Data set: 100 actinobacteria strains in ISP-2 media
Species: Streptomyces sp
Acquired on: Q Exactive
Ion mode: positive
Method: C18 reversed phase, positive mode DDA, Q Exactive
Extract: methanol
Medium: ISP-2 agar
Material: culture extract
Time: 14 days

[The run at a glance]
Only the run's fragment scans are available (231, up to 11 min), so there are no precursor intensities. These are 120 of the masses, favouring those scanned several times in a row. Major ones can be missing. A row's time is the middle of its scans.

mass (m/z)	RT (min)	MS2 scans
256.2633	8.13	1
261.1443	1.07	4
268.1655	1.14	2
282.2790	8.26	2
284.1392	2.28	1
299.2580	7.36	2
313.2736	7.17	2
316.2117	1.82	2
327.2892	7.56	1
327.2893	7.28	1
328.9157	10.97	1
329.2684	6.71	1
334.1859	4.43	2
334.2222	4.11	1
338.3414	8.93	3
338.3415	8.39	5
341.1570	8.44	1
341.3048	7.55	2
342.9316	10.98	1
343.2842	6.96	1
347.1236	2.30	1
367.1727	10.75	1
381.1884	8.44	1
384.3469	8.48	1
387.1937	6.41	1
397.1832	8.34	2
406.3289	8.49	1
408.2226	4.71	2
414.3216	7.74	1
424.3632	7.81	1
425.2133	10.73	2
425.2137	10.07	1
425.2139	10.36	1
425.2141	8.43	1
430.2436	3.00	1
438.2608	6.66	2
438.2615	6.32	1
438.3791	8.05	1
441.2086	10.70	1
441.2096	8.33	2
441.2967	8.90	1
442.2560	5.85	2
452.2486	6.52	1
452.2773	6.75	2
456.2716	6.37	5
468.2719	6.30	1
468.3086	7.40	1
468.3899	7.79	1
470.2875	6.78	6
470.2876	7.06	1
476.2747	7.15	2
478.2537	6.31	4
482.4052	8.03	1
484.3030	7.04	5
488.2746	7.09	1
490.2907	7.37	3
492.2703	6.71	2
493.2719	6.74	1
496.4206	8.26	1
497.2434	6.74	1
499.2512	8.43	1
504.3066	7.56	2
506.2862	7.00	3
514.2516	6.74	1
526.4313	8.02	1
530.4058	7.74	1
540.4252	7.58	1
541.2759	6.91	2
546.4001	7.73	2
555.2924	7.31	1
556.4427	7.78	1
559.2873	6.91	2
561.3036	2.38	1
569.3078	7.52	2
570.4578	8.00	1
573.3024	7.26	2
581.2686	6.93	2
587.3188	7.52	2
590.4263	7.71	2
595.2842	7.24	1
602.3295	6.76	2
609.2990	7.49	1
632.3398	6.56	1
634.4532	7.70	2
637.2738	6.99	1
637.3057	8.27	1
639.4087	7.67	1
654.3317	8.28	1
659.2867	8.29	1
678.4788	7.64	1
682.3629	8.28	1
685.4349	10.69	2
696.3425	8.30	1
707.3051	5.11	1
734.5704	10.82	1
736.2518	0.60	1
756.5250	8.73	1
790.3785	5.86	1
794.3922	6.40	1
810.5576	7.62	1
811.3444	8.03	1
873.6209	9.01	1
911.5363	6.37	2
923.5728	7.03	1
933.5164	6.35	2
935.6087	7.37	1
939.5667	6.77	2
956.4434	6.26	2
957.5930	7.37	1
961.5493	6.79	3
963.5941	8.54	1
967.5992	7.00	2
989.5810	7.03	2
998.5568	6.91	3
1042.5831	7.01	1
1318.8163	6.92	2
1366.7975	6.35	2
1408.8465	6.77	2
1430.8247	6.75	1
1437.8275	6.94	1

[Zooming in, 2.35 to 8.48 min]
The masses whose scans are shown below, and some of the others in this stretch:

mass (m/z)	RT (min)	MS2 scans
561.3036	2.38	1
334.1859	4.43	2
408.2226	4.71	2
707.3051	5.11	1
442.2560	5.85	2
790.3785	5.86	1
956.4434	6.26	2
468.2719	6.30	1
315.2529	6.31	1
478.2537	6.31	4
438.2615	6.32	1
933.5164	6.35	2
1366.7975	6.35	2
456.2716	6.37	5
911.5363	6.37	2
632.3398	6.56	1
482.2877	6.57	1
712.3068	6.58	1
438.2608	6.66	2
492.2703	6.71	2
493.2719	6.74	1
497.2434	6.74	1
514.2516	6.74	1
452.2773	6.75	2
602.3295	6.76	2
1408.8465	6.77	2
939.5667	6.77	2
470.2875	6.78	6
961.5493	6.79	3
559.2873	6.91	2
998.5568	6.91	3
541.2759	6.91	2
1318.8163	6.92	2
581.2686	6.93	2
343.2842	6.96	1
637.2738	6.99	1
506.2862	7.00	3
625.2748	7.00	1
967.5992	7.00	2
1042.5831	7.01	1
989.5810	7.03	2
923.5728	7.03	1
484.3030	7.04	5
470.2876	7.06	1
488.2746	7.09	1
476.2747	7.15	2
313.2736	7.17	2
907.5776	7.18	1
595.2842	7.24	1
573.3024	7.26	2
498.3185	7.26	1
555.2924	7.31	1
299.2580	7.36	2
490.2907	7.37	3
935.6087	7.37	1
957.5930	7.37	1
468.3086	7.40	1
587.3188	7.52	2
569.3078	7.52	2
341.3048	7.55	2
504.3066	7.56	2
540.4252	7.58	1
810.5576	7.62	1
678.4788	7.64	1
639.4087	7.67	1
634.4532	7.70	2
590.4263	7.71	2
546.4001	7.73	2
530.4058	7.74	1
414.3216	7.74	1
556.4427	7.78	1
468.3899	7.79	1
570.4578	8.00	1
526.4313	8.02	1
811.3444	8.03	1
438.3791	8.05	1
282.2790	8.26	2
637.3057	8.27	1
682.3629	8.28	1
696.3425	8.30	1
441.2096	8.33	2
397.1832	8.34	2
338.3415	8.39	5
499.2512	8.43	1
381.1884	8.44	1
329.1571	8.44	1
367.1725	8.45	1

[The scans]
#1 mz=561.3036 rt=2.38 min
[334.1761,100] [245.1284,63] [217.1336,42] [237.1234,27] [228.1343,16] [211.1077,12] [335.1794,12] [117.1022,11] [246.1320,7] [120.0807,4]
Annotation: Best ion formula, uncertain: C27H41N6O7+.
Peak formulas, by exact mass: m/z 117.1022 C5H13N2O+; m/z 120.0807 C8H10N+; m/z 211.1077 C10H15N2O3+; m/z 217.1336 C13H17N2O+; m/z 228.1343 C10H18N3O3+; m/z 237.1234 C12H17N2O3+; m/z 245.1284 C14H17N2O2+; m/z 334.1761 C17H24N3O4+
Structure candidates for C27H40N6O7 [M+H]+, most likely first: CC(NC(=O)C(Cc1ccccc1)NC(=O)C1CCCN1C(=O)C(NC(=O)C(N)CCC(N)=O)C(C)C)C(=O)O (in silico): 0.13; not listed: 0.87

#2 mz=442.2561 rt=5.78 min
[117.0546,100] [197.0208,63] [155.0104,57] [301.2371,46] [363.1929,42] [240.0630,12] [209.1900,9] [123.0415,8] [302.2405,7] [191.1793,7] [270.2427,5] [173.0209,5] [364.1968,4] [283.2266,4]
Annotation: A weak lead: LPE 14:0;O, C19H40NO8P, [M+H]+. This scan alone may not settle the call.
Peak formulas, by exact mass: m/z 117.0546 C5H9O3+; m/z 155.0104 C3H8O5P+; m/z 173.0209 C3H10O6P+; m/z 191.1793 C14H23+; m/z 197.0208 C5H10O6P+; m/z 209.1900 C14H25O+; m/z 240.0630 C7H15NO6P+; m/z 270.2427 C16H32NO2+; m/z 283.2266 C17H31O3+; m/z 301.2371 C17H33O4+; m/z 363.1929 C17H32O6P+

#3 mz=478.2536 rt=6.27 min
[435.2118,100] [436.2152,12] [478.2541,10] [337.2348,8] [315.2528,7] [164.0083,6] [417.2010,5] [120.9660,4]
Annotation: A weak lead: LPE 15:0;O, C20H42NO8P, [M+Na]+.
Peak formulas, by exact mass: m/z 164.0083 C2H8NNaO4P+; m/z 315.2528 C18H35O4+; m/z 337.2348 C18H34NaO4+; m/z 417.2010 C18H35NaO7P+; m/z 435.2118 C18H37NaO8P+; m/z 478.2541 C20H42NNaO8P+ (precursor)

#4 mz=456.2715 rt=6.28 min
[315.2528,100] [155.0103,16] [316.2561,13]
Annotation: Appears at about the same time as scan 3, and the two masses fit one molecule, C20H42NO8P, as [M+Na]+ there and [M+H]+ here. So this ion is probably C20H43NO8P+.
Peak formulas, by exact mass: m/z 155.0103 C3H8O5P+; m/z 315.2528 C18H35O4+

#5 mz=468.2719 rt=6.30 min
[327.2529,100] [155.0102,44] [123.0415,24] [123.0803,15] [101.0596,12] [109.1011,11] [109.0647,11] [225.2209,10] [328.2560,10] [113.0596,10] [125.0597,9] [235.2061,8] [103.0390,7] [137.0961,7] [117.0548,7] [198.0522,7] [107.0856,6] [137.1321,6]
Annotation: Ion formula C21H43NO8P+; adduct and structure open. Class: Glycerophospholipids.
Peak formulas, by exact mass: m/z 101.0596 C5H9O2+; m/z 103.0390 C4H7O3+; m/z 107.0856 C8H11+; m/z 109.0647 C7H9O+; m/z 109.1011 C8H13+; m/z 113.0596 C6H9O2+; m/z 117.0548 C5H9O3+; m/z 125.0597 C7H9O2+; m/z 137.0961 C9H13O+; m/z 137.1321 C10H17+; m/z 155.0102 C3H8O5P+; m/z 198.0522 C5H13NO5P+; m/z 225.2209 C15H29O+; m/z 235.2061 C16H27O+; m/z 327.2529 C19H35O4+

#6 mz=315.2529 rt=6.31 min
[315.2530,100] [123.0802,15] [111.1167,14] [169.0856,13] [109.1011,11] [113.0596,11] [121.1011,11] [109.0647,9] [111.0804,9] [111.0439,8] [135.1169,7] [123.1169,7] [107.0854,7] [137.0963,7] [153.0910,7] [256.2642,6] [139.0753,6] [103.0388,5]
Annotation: Ion formula C18H35O4+; adduct and structure open.
Peak formulas, by exact mass: m/z 103.0388 C4H7O3+; m/z 107.0854 C8H11+; m/z 109.0647 C7H9O+; m/z 109.1011 C8H13+; m/z 111.0439 C6H7O2+; m/z 111.0804 C7H11O+; m/z 111.1167 C8H15+; m/z 113.0596 C6H9O2+; m/z 121.1011 C9H13+; m/z 123.1169 C9H15+; m/z 135.1169 C10H15+; m/z 137.0963 C9H13O+; m/z 139.0753 C8H11O2+; m/z 153.0910 C9H13O2+; m/z 169.0856 C9H13O3+; m/z 315.2530 C18H35O4+ (precursor)

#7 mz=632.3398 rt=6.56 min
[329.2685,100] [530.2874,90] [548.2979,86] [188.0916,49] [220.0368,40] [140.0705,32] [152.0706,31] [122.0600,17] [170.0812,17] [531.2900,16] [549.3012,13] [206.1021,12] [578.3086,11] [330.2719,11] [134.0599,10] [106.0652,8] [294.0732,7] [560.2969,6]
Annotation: Best ion formula, uncertain: C27H55NO13P+. This ion alone may not settle the call.
Peak formulas, by exact mass: m/z 106.0652 C7H8N+; m/z 122.0600 C7H8NO+; m/z 134.0599 C8H8NO+; m/z 140.0705 C7H10NO2+; m/z 152.0706 C8H10NO2+; m/z 170.0812 C8H12NO3+; m/z 188.0916 C8H14NO4+; m/z 206.1021 C8H16NO5+; m/z 220.0368 C7H11NO5P+; m/z 294.0732 C10H17NO7P+; m/z 329.2685 C19H37O4+; m/z 530.2874 C26H45NO8P+; m/z 548.2979 C26H47NO9P+; m/z 560.2969 C27H47NO9P+; m/z 578.3086 C27H49NO10P+

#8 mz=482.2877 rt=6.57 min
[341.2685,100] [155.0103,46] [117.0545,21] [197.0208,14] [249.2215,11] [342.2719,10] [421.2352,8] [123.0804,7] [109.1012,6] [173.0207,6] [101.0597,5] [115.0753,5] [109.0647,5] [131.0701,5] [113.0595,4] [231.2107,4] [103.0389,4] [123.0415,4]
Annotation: Ion formula C22H45NO8P+; adduct and structure open. Class: Glycerophospholipids.
Peak formulas, by exact mass: m/z 101.0597 C5H9O2+; m/z 103.0389 C4H7O3+; m/z 109.0647 C7H9O+; m/z 109.1012 C8H13+; m/z 113.0595 C6H9O2+; m/z 115.0753 C6H11O2+; m/z 117.0545 C5H9O3+; m/z 131.0701 C6H11O3+; m/z 155.0103 C3H8O5P+; m/z 173.0207 C3H10O6P+; m/z 197.0208 C5H10O6P+; m/z 231.2107 C17H27+; m/z 249.2215 C17H29O+; m/z 341.2685 C20H37O4+; m/z 421.2352 C20H38O7P+

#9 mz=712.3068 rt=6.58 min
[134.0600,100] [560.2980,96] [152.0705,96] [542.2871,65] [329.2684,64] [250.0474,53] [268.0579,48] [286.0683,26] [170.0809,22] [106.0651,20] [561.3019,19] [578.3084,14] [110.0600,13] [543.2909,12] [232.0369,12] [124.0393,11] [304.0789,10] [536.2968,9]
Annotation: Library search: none. Formula: undetermined. Small ions: 106.0651 C7H8N+.

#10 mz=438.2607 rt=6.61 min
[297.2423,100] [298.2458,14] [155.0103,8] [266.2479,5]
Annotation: Lipid: LPE 15:1 (C20H40NO7P, [M+H]+).
Peak formulas, by exact mass: m/z 155.0103 C3H8O5P+; m/z 266.2479 C17H32NO+; m/z 297.2423 C18H33O3+

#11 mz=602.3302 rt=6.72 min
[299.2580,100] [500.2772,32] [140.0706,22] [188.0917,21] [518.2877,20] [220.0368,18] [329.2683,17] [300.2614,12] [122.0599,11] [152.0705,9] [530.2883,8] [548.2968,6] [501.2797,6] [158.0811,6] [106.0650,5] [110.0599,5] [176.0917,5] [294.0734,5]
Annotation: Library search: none. Candidate ion formulas, none certain: C31H49NNaO9+ 0.08. Small ions: 106.0650 C7H8N+.

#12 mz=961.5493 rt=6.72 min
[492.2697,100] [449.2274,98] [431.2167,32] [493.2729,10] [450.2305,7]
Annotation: Ion formula C42H88N2NaO16P2+; adduct and structure open. This ion alone may not settle the call.

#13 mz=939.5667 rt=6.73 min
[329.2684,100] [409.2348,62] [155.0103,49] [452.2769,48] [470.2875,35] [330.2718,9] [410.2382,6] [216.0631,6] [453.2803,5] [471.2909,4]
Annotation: Ion formula C42H89N2O16P2+; adduct and structure open. Class: Glycerophospholipids.
Peak formulas, by exact mass: m/z 155.0103 C3H8O5P+; m/z 216.0631 C5H15NO6P+; m/z 329.2684 C19H37O4+; m/z 452.2769 C21H43NO7P+

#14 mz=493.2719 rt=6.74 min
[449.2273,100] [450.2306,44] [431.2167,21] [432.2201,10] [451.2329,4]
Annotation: A weak lead: LPE 16:0;O, C21H44NO8P, [M+Na]+. What was isolated is the M+1 isotope of that ion.

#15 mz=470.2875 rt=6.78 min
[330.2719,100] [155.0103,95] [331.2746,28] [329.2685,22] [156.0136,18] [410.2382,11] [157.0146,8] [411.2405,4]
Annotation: Ion formula C21H45NO8P+; adduct and structure open.

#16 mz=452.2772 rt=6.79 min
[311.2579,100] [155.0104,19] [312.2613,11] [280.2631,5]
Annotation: [M+H]+ of LPE 16:1, C21H42NO7P (rule-based lipid annotation).
Peak formulas, by exact mass: m/z 155.0104 C3H8O5P+; m/z 280.2631 C18H34NO+; m/z 311.2579 C19H35O3+

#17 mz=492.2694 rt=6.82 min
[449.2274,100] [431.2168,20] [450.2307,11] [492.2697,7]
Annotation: A weak lead: LPE 16:0;O, C21H44NO8P, [M+Na]+.
Peak formulas, by exact mass: m/z 431.2168 C19H37NaO7P+; m/z 449.2274 C19H39NaO8P+; m/z 492.2697 C21H44NNaO8P+ (precursor)

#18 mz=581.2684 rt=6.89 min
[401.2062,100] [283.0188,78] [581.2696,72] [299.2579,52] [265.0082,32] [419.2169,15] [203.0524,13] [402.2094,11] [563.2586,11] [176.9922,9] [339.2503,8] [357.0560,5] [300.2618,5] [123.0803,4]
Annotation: Probably LPI 15:0, C24H47O12P, as [M+Na]+.
Peak formulas, by exact mass: m/z 176.9922 C3H7NaO5P+; m/z 203.0524 C6H12NaO6+; m/z 265.0082 C6H11NaO8P+; m/z 283.0188 C6H13NaO9P+; m/z 299.2579 C18H35O3+; m/z 339.2503 C18H36NaO4+; m/z 357.0560 C9H19NaO11P+; m/z 401.2062 C18H35NaO6P+; m/z 419.2169 C18H37NaO7P+; m/z 563.2586 C24H45NaO11P+; m/z 581.2696 C24H47NaO12P+ (precursor)

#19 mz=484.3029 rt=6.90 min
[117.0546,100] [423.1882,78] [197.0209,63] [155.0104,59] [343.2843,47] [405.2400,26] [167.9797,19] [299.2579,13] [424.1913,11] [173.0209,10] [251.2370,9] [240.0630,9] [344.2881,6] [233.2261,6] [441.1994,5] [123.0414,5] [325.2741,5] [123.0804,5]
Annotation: Ion formula C22H47NO8P+; adduct and structure open. Class: Glycerophospholipids.
Peak formulas, by exact mass: m/z 117.0546 C5H9O3+; m/z 155.0104 C3H8O5P+; m/z 173.0209 C3H10O6P+; m/z 197.0209 C5H10O6P+; m/z 233.2261 C17H29+; m/z 240.0630 C7H15NO6P+; m/z 251.2370 C17H31O+; m/z 299.2579 C18H35O3+; m/z 325.2741 C20H37O3+; m/z 343.2843 C20H39O4+; m/z 405.2400 C20H38O6P+

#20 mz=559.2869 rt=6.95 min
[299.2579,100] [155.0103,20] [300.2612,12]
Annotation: Elutes with scan 18, and the two masses fit one molecule, C24H47O12P, as [M+Na]+ there and [M+H]+ here. So this ion is probably C24H48O12P+.
Peak formulas, by exact mass: m/z 155.0103 C3H8O5P+; m/z 299.2579 C18H35O3+

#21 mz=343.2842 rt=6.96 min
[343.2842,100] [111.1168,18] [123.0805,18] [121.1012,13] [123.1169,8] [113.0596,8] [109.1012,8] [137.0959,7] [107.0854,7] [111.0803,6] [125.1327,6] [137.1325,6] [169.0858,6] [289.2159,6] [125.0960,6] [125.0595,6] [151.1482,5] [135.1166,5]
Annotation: Best ion formula, uncertain: C20H39O4+.
Peak formulas, by exact mass: m/z 107.0854 C8H11+; m/z 109.1012 C8H13+; m/z 111.0803 C7H11O+; m/z 111.1168 C8H15+; m/z 113.0596 C6H9O2+; m/z 121.1012 C9H13+; m/z 123.1169 C9H15+; m/z 125.0595 C7H9O2+; m/z 125.0960 C8H13O+; m/z 125.1327 C9H17+; m/z 135.1166 C10H15+; m/z 137.0959 C9H13O+; m/z 137.1325 C10H17+; m/z 151.1482 C11H19+; m/z 169.0858 C9H13O3+; m/z 343.2842 C20H39O4+ (precursor)

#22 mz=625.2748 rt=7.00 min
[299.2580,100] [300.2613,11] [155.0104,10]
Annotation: Best ion formula, uncertain: C24H51O14P2+. Class: Glycerophospholipids.
Peak formulas, by exact mass: m/z 155.0104 C3H8O5P+; m/z 299.2580 C18H35O3+

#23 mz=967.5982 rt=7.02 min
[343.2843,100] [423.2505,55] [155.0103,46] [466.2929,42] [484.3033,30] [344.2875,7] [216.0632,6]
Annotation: Ion formula C44H93N2O16P2+; adduct and structure open. Class: Glycerophospholipids. This ion alone may not settle the call.
Peak formulas, by exact mass: m/z 155.0103 C3H8O5P+; m/z 216.0632 C5H15NO6P+; m/z 343.2843 C20H39O4+

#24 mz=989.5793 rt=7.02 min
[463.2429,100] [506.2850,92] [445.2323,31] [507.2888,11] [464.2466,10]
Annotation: Best ion formula, uncertain: C54H85O16+. This scan alone may not settle the call.
Peak formulas, by exact mass: m/z 463.2429 C36H31+; m/z 506.2850 C28H42O8+•

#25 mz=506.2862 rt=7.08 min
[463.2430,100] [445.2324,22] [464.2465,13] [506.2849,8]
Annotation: A weak lead: LPE 17:0;O, C22H46NO8P, [M+Na]+.
Peak formulas, by exact mass: m/z 445.2324 C20H39NaO7P+; m/z 463.2430 C20H41NaO8P+; m/z 506.2849 C22H46NNaO8P+ (precursor)

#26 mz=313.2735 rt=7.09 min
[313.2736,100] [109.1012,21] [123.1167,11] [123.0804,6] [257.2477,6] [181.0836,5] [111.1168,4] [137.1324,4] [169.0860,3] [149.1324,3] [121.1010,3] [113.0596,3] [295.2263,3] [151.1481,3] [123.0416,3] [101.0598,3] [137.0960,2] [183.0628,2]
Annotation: Ion formula C19H37O3+; adduct and structure open.
Peak formulas, by exact mass: m/z 101.0598 C5H9O2+; m/z 109.1012 C8H13+; m/z 111.1168 C8H15+; m/z 113.0596 C6H9O2+; m/z 121.1010 C9H13+; m/z 123.1167 C9H15+; m/z 137.0960 C9H13O+; m/z 137.1324 C10H17+; m/z 149.1324 C11H17+; m/z 151.1481 C11H19+; m/z 257.2477 C16H33O2+; m/z 313.2736 C19H37O3+ (precursor)

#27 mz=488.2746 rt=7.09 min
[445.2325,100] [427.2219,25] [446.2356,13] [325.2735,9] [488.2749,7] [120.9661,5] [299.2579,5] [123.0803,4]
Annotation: Likely formula C22H44NO7P ([M+Na]+, ion C22H44NNaO7P+). Class: Glycerophospholipids.
Peak formulas, by exact mass: m/z 299.2579 C18H35O3+; m/z 325.2735 C20H37O3+; m/z 427.2219 C20H37NaO6P+; m/z 445.2325 C20H39NaO7P+; m/z 488.2749 C22H44NNaO7P+ (precursor)

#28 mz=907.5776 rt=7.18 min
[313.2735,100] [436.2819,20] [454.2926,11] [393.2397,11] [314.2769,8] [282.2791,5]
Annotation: Ion formula C42H89N2O14P2+; adduct and structure open. Class: Glycerophospholipids.
Peak formulas, by exact mass: m/z 282.2791 C18H36NO+; m/z 313.2735 C19H37O3+; m/z 436.2819 C21H43NO6P+; m/z 454.2926 C21H45NO7P+

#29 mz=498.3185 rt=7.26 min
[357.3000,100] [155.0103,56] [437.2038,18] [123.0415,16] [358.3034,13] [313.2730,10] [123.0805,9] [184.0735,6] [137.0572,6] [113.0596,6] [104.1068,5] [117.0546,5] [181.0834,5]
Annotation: Best ion formula, uncertain: C23H49NO8P+. Class: Glycerophospholipids.
Peak formulas, by exact mass: m/z 104.1068 C5H14NO+; m/z 113.0596 C6H9O2+; m/z 117.0546 C5H9O3+; m/z 155.0103 C3H8O5P+; m/z 184.0735 C5H15NO4P+; m/z 313.2730 C19H37O3+; m/z 357.3000 C21H41O4+

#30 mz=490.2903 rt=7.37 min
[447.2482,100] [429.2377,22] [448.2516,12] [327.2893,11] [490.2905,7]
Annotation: Ion formula C22H46NNaO7P+; adduct and structure open. Class: Glycerophospholipids.
Peak formulas, by exact mass: m/z 327.2893 C20H39O3+; m/z 429.2377 C20H39NaO6P+; m/z 447.2482 C20H41NaO7P+; m/z 490.2905 C22H46NNaO7P+ (precursor)

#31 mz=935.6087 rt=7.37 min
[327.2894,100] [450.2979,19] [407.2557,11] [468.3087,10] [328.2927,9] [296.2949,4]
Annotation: Ion formula C44H93N2O14P2+; adduct and structure open. Class: Glycerophospholipids.
Peak formulas, by exact mass: m/z 296.2949 C19H38NO+; m/z 327.2894 C20H39O3+

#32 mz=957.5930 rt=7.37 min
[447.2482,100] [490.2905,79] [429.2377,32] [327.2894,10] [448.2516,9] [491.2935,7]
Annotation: Ion formula C44H92N2NaO14P2+; adduct and structure open. This ion alone may not settle the call.

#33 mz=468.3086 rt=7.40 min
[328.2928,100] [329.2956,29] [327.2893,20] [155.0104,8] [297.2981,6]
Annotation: Ion formula C22H47NO7P+; adduct and structure open.

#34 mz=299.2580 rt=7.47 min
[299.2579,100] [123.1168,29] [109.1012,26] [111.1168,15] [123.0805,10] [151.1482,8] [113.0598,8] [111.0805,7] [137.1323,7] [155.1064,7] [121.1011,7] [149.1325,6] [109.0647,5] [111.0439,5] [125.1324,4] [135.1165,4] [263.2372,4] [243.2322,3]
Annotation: Ion formula C18H35O3+; adduct and structure open.
Peak formulas, by exact mass: m/z 109.0647 C7H9O+; m/z 109.1012 C8H13+; m/z 111.0439 C6H7O2+; m/z 111.0805 C7H11O+; m/z 111.1168 C8H15+; m/z 113.0598 C6H9O2+; m/z 121.1011 C9H13+; m/z 123.1168 C9H15+; m/z 125.1324 C9H17+; m/z 135.1165 C10H15+; m/z 137.1323 C10H17+; m/z 149.1325 C11H17+; m/z 151.1482 C11H19+; m/z 155.1064 C9H15O2+; m/z 243.2322 C15H31O2+; m/z 263.2372 C18H31O+; m/z 299.2579 C18H35O3+ (precursor)

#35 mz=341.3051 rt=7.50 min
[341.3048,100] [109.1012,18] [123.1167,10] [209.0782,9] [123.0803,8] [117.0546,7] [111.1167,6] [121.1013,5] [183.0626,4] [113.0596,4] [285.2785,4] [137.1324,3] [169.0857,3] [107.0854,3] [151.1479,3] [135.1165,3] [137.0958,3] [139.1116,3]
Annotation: Best ion formula, uncertain: C21H41O3+.
Peak formulas, by exact mass: m/z 107.0854 C8H11+; m/z 109.1012 C8H13+; m/z 111.1167 C8H15+; m/z 113.0596 C6H9O2+; m/z 117.0546 C5H9O3+; m/z 121.1013 C9H13+; m/z 123.1167 C9H15+; m/z 135.1165 C10H15+; m/z 137.0958 C9H13O+; m/z 137.1324 C10H17+; m/z 139.1116 C9H15O+; m/z 151.1479 C11H19+; m/z 285.2785 C18H37O2+; m/z 341.3048 C21H41O3+ (precursor)

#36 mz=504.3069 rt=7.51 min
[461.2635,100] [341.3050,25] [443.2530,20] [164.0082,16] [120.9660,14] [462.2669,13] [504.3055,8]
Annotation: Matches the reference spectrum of LPE 18:0: C23H48NO7P, ion [M+Na]+. Belongs to lysophosphatidylethanolamine.
Peak formulas, by exact mass: m/z 164.0082 C2H8NNaO4P+; m/z 341.3050 C21H41O3+; m/z 443.2530 C21H41NaO6P+; m/z 461.2635 C21H43NaO7P+; m/z 504.3055 C23H48NNaO7P+ (precursor)

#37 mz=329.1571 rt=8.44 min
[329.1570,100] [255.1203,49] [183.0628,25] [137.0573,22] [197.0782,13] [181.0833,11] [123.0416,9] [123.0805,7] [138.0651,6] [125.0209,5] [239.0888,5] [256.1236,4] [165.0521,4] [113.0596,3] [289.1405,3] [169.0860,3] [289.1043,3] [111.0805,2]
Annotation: Likely formula C14H26O7 ([M+Na]+, ion C14H26NaO7+).
Peak formulas, by exact mass: m/z 111.0805 C7H11O+; m/z 113.0596 C6H9O2+; m/z 125.0209 C4H6NaO3+; m/z 137.0573 C6H10NaO2+; m/z 165.0521 C7H10NaO3+; m/z 169.0860 C9H13O3+; m/z 181.0833 C8H14NaO3+; m/z 183.0628 C7H12NaO4+; m/z 197.0782 C8H14NaO4+; m/z 239.0888 C10H16NaO5+; m/z 255.1203 C11H20NaO5+; m/z 329.1570 C14H26NaO7+ (precursor)

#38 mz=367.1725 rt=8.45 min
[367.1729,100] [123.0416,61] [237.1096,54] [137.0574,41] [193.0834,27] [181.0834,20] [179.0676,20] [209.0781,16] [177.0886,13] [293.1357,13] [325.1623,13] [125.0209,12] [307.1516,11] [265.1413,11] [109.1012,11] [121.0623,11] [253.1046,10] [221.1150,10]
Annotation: Likely formula C17H28O7 ([M+Na]+, ion C17H28NaO7+). This scan alone may not settle the call.
Peak formulas, by exact mass: m/z 109.1012 C8H13+; m/z 121.0623 C6H10NaO+; m/z 125.0209 C4H6NaO3+; m/z 137.0574 C6H10NaO2+; m/z 177.0886 C9H14NaO2+; m/z 179.0676 C8H12NaO3+; m/z 181.0834 C8H14NaO3+; m/z 193.0834 C9H14NaO3+; m/z 209.0781 C9H14NaO4+; m/z 221.1150 C11H18NaO3+; m/z 237.1096 C11H18NaO4+; m/z 253.1046 C11H18NaO5+; m/z 265.1413 C13H22NaO4+; m/z 293.1357 C14H22NaO5+; m/z 307.1516 C15H24NaO5+; m/z 325.1623 C15H26NaO6+; m/z 367.1729 C17H28NaO7+ (precursor)

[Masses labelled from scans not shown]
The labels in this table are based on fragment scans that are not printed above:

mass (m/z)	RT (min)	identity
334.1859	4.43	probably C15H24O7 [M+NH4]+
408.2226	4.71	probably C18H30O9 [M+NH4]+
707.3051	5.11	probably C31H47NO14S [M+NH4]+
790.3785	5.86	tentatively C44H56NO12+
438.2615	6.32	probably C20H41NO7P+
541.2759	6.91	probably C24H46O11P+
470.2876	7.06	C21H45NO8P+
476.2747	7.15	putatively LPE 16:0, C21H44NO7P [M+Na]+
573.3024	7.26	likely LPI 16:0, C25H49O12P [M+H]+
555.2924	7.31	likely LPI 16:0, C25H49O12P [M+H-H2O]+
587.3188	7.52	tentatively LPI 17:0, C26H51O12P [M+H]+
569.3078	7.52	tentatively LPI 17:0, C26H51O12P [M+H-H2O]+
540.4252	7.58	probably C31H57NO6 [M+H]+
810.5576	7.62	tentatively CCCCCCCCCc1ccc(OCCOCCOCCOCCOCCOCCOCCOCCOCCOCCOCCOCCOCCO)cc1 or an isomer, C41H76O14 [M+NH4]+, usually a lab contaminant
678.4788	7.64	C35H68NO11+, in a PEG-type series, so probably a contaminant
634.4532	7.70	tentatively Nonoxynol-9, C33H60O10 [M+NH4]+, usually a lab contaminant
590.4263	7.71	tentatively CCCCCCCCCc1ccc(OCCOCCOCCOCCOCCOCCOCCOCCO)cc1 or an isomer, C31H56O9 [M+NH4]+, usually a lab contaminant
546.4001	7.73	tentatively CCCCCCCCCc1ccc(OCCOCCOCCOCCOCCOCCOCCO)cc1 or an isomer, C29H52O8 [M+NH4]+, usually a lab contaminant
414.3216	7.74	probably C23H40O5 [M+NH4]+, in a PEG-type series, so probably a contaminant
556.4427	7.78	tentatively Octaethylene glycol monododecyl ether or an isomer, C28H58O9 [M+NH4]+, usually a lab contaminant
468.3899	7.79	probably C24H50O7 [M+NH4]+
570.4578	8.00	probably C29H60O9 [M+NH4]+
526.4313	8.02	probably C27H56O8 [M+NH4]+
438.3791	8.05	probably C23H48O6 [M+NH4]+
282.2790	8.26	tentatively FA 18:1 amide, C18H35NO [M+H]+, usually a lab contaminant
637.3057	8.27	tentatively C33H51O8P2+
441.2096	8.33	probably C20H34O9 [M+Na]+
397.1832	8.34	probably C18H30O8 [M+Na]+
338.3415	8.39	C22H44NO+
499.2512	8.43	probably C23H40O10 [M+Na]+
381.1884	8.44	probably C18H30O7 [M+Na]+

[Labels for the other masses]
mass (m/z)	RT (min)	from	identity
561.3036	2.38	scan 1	tentatively C27H41N6O7+
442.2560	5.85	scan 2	tentatively LPE 14:0;O, C19H40NO8P [M+H]+
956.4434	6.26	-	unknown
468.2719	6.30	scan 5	C21H43NO8P+
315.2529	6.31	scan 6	C18H35O4+
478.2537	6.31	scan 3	tentatively LPE 15:0;O, C20H42NO8P [M+Na]+
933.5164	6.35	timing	probably [2M+Na]+ of the molecule that gives 478.2537 (tentatively LPE 15:0;O)
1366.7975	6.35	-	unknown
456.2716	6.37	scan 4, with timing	probably [M+H]+ of the molecule that gives 478.2537 (tentatively LPE 15:0;O)
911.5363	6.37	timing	probably [2M+H]+ of the molecule that gives 478.2537 (tentatively LPE 15:0;O)
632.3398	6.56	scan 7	tentatively C27H55NO13P+
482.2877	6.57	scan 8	C22H45NO8P+
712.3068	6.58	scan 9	unknown
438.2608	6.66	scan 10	LPE 15:1, C20H40NO7P [M+H]+
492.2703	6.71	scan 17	tentatively LPE 16:0;O, C21H44NO8P [M+Na]+
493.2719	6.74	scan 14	perhaps an isotope peak of C21H44NNaO8P+
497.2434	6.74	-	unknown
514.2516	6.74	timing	probably [M+2Na-H]+ of the molecule that gives 492.2703 (tentatively LPE 16:0;O)
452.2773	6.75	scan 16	LPE 16:1, C21H42NO7P [M+H]+
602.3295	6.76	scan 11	unknown
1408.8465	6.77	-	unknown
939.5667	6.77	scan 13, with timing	probably [2M+H]+ of the molecule that gives 492.2703 (tentatively LPE 16:0;O)
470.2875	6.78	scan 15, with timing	probably [M+H]+ of the molecule that gives 492.2703 (tentatively LPE 16:0;O)
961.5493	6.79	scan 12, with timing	probably [2M+Na]+ of the molecule that gives 492.2703 (tentatively LPE 16:0;O)
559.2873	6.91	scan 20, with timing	probably [M+H]+ of the molecule that gives 581.2686 (likely LPI 15:0)
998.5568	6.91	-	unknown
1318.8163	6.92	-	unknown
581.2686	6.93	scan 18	likely LPI 15:0, C24H47O12P [M+Na]+
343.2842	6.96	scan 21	tentatively C20H39O4+
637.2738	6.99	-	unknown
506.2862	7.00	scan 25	tentatively LPE 17:0;O, C22H46NO8P [M+Na]+
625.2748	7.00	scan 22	tentatively C24H51O14P2+
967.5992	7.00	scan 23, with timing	probably [2M+H]+ of the molecule that gives 506.2862 (tentatively LPE 17:0;O)
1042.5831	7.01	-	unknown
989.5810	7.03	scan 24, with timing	tentatively C54H85O16+, though it may just be [2M+Na]+ of the molecule that gives 506.2862 (tentatively LPE 17:0;O)
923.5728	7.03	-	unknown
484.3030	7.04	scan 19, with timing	probably [M+H]+ of the molecule that gives 506.2862 (tentatively LPE 17:0;O)
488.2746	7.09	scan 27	probably C22H44NO7P [M+Na]+
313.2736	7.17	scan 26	C19H37O3+
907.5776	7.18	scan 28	C42H89N2O14P2+
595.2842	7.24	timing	probably [M+Na]+ of the molecule that gives 573.3024 (likely LPI 16:0)
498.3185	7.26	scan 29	tentatively C23H49NO8P+
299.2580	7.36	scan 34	C18H35O3+
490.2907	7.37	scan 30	C22H46NNaO7P+
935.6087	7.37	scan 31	C44H93N2O14P2+
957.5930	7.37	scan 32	probably C44H92N2NaO14P2+
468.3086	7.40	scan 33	probably C22H47NO7P+
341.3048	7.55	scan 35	tentatively C21H41O3+
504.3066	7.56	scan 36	putatively LPE 18:0, C23H48NO7P [M+Na]+
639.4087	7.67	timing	probably [M+Na]+ of the molecule that gives 634.4532 (tentatively Nonoxynol-9), usually a lab contaminant
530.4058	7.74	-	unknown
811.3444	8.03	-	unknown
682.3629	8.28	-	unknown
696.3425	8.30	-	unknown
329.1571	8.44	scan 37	probably C14H26O7 [M+Na]+
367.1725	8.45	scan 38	probably C17H28O7 [M+Na]+

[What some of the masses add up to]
- At 6.31 min, 4 masses probably come from one molecule, tentatively LPE 15:0;O (C20H42NO8P): 478.2537 [M+Na]+, 456.2716 [M+H]+, 911.5363 [2M+H]+ and 933.5164 [2M+Na]+.
- At 6.71 min, 5 masses probably come from one molecule, tentatively LPE 16:0;O (C21H44NO8P): 492.2703 [M+Na]+, 470.2875 [M+H]+, 514.2516 [M+2Na-H]+, 939.5667 [2M+H]+ and 961.5493 [2M+Na]+.
- At 6.93 min, 2 masses probably come from one molecule, likely LPI 15:0 (C24H47O12P): 581.2686 [M+Na]+ and 559.2873 [M+H]+.
- At 7.00 min, 3 masses probably come from one molecule, tentatively LPE 17:0;O (C22H46NO8P): 506.2862 [M+Na]+, 484.3030 [M+H]+ and 967.5992 [2M+H]+.
- At 7.26 min, 2 masses probably come from one molecule, likely LPI 16:0 (C25H49O12P): 573.3024 [M+H]+ and 595.2842 [M+Na]+.
- At 7.70 min, 2 masses probably come from one molecule, tentatively Nonoxynol-9 (C33H60O10), usually a lab contaminant: 634.4532 [M+NH4]+ and 639.4087 [M+Na]+.